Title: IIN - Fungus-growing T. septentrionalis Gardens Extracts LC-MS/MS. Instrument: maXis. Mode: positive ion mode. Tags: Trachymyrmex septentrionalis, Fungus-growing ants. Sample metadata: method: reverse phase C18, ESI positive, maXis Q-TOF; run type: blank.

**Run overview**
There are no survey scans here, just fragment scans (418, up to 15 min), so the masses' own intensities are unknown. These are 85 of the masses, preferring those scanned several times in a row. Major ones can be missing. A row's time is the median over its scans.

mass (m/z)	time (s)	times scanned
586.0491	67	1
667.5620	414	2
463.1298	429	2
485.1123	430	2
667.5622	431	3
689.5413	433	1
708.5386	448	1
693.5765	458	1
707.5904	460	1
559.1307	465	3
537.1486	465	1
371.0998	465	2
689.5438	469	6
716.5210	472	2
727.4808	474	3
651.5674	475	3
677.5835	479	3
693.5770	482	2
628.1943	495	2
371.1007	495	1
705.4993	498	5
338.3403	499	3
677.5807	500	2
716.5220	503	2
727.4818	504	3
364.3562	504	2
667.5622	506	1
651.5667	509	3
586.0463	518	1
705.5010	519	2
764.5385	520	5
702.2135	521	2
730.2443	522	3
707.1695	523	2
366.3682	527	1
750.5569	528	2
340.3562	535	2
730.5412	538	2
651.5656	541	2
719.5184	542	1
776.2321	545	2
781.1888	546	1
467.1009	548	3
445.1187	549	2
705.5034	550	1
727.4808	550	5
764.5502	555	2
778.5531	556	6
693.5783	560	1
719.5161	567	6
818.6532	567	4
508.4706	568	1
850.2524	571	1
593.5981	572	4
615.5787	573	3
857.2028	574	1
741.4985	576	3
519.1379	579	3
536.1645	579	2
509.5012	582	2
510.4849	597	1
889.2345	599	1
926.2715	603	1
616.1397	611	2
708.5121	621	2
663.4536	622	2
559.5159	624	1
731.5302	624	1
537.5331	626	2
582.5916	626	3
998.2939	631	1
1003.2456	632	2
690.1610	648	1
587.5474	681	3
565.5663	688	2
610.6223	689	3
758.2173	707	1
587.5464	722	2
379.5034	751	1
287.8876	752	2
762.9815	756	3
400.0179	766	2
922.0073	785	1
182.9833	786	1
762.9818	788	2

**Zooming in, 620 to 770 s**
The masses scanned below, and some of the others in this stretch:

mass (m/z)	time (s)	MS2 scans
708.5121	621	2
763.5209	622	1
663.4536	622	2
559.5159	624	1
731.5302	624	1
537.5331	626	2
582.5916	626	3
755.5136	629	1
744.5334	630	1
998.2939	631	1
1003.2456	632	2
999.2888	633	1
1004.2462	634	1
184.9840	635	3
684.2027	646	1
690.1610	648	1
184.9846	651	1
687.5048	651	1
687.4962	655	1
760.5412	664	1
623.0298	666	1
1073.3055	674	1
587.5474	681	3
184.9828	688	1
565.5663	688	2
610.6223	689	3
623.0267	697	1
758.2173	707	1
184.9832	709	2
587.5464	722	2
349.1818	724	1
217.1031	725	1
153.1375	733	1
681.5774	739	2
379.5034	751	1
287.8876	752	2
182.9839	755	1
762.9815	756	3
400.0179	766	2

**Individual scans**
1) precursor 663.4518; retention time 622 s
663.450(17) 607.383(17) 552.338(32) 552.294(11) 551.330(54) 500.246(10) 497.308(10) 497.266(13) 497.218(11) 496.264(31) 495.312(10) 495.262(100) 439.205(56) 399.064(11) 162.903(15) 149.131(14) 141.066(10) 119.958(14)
Likely formula C42H63O4P ([M+H]+, ion C42H64O4P+). Confidence 0.81. Class: Organic phosphoric acids and derivatives.
Candidates for C42H63O4P [M+H]+, with the chance of each: Tris(2,4-di-tert-butylphenyl)phosphate, CC(C)(C)c1ccc(OP(=O)(Oc2ccc(C(C)(C)C)cc2C(C)(C)C)Oc2ccc(C(C)(C)C)cc2C(C)(C)C)c(C(C)(C)C)c1 (40%); tris(2,3-ditert-butylphenyl) phosphate, CC(C)(C)c1cccc(OP(=O)(Oc2cccc(C(C)(C)C)c2C(C)(C)C)Oc2cccc(C(C)(C)C)c2C(C)(C)C)c1C(C)(C)C (6%); tris(2,6-ditert-butylphenyl) phosphate, CC(C)(C)c1cccc(C(C)(C)C)c1OP(=O)(Oc1c(C(C)(C)C)cccc1C(C)(C)C)Oc1c(C(C)(C)C)cccc1C(C)(C)C (6%); CC(C)(C)c1cc(OP(=O)(Oc2ccc(C(C)(C)C)cc2C(C)(C)C)Oc2ccc(C(C)(C)C)cc2C(C)(C)C)cc(C(C)(C)C)c1 (3%); something else (45%)

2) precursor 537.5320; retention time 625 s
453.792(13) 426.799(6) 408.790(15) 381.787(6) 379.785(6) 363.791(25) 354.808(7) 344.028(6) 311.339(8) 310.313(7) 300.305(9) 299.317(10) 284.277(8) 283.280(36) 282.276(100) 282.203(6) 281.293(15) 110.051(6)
The ion is C34H69N2O2+. This scan alone may not settle the call. Some main peaks are unassigned, so the spectrum may be mixed.

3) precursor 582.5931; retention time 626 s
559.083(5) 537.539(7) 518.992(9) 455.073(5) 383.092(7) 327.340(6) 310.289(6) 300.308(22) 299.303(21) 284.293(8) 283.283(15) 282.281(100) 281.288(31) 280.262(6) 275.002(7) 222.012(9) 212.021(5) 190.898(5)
Likely formula C36H72N2O2 ([M+NH4]+, ion C36H76N3O2+). This scan alone may not settle the call. Confidence 0.71.
Candidates for C36H72N2O2 [M+NH4]+, with the chance of each: N-[2-(hexadecanoylamino)ethyl]octadecanamide, CCCCCCCCCCCCCCCCCC(=O)NCCNC(=O)CCCCCCCCCCCCCCC (25%); something else (75%)

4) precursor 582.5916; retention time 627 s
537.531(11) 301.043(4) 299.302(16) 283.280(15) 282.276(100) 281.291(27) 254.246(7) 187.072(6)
Losses from the precursor: C2H7N to 537.531. Tentative composition C36H76N3O2+. This scan alone may not settle the call. Some main peaks are unassigned, so the spectrum may be mixed.

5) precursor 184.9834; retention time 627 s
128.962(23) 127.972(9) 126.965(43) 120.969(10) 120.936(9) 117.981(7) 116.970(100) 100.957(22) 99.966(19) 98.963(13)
Reads as inorganic or metal-containing ion. Confidence 0.80.

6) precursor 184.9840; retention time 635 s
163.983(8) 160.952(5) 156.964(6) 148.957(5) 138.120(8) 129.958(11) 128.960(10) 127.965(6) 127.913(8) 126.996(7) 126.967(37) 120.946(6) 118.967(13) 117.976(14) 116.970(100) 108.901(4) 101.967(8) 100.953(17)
Reads as inorganic or metal-containing ion. Confidence 0.80.

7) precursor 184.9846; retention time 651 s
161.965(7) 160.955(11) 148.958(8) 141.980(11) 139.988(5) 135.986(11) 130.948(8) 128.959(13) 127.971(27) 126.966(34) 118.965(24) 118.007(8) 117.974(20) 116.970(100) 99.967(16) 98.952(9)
Reads as inorganic or metal-containing ion. Confidence 0.80.

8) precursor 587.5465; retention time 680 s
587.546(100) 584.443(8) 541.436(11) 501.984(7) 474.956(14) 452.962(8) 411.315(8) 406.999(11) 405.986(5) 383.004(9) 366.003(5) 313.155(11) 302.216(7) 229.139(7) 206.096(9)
Tentative composition C36H72N2NaO2+. Another ion of the same compound would help confirm this.

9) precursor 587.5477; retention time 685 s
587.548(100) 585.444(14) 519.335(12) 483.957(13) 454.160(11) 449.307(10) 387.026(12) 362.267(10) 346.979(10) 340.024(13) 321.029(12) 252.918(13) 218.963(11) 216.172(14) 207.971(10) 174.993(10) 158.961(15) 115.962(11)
Tentative composition C36H72N2NaO2+. Another ion of the same compound would help confirm this. Some main peaks are unassigned, so the spectrum may be mixed.

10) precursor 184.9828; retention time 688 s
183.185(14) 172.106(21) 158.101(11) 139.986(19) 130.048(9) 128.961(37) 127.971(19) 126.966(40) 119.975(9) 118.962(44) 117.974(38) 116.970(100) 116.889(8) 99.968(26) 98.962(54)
Reads as inorganic or metal-containing ion. Confidence 0.80.

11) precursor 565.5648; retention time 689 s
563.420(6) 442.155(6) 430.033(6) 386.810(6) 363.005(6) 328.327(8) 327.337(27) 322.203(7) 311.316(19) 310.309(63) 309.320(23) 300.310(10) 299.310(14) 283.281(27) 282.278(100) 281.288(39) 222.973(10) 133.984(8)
Likely N-[2-(hexadecanoylamino)ethyl]octadecanamide, CCCCCCCCCCCCCCCCCC(=O)NCCNC(=O)CCCCCCCCCCCCCCC or a close isomer (C36H72N2O2, [M+H]+). Confidence 0.74. Class: Fatty Acyls. This scan alone may not settle the call.

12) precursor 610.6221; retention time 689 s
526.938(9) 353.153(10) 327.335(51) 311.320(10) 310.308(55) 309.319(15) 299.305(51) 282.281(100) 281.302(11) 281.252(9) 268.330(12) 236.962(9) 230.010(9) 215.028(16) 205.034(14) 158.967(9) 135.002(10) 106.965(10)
Candidate ion formulas, none certain: C38H80N3O2+, score 0.23. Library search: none.

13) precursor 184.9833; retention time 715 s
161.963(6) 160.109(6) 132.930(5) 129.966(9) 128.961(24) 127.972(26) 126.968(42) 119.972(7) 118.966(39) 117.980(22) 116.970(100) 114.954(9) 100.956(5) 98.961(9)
Reads as inorganic or metal-containing ion. Confidence 0.80.

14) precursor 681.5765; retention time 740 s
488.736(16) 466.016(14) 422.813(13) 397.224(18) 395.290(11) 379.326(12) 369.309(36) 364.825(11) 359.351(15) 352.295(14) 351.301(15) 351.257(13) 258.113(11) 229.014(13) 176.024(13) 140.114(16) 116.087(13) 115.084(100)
Tentative composition C40H77N2O6+.

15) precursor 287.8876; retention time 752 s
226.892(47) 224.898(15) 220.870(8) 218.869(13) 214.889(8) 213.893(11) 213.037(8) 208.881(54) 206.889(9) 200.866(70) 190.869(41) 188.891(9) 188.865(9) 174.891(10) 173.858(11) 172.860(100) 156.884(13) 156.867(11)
Tentative composition C4H5Cl2KNO5S+. This scan alone may not settle the call. Some main peaks are unassigned, so the spectrum may be mixed.

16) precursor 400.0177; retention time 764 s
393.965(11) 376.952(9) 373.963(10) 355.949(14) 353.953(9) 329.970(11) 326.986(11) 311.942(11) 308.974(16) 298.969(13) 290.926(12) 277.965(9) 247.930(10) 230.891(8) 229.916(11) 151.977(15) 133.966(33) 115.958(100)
Reads as inorganic or metal-containing ion. This scan alone may not settle the call. Confidence 0.65.

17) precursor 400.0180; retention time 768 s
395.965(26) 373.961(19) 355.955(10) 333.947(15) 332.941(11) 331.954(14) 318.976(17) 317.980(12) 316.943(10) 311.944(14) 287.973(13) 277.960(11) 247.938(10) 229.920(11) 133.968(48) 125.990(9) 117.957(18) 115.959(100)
Reads as inorganic or metal-containing ion. This scan alone may not settle the call. Confidence 0.69.

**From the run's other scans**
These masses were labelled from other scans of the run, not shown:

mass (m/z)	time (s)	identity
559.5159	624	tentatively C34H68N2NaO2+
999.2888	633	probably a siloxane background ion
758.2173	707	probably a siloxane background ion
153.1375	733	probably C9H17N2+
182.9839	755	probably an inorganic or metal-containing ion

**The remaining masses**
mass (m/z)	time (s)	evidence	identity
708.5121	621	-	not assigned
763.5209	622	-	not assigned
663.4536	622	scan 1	probably C42H63O4P [M+H]+
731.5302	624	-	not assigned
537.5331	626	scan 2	probably C34H69N2O2+ (the spectrum may be mixed)
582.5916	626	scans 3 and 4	probably C36H72N2O2 [M+NH4]+
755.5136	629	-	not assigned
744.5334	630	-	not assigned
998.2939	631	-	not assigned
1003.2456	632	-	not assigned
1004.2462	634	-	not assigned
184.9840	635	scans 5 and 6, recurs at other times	probably an inorganic or metal-containing ion (perhaps background, or a peak's tail)
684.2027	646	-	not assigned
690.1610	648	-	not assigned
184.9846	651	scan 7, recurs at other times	probably an inorganic or metal-containing ion (perhaps background, or a peak's tail)
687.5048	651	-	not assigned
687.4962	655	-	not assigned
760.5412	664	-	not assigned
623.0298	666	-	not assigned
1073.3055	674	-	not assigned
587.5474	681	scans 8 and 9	tentatively C36H72N2NaO2+
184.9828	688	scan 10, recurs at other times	probably an inorganic or metal-containing ion (perhaps background, or a peak's tail)
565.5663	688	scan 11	likely N-[2-(hexadecanoylamino)ethyl]octadecanamide or an isomer, C36H72N2O2 [M+H]+, usually a lab contaminant
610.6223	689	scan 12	not assigned
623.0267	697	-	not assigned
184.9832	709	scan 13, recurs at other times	probably an inorganic or metal-containing ion (perhaps background, or a peak's tail)
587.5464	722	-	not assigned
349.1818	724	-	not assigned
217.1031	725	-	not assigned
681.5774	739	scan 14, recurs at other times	tentatively C40H77N2O6+ (perhaps background, or a peak's tail)
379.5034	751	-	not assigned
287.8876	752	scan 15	tentatively C4H5Cl2KNO5S+ (the spectrum may be mixed)
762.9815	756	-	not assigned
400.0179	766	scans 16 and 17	probably an inorganic or metal-containing ion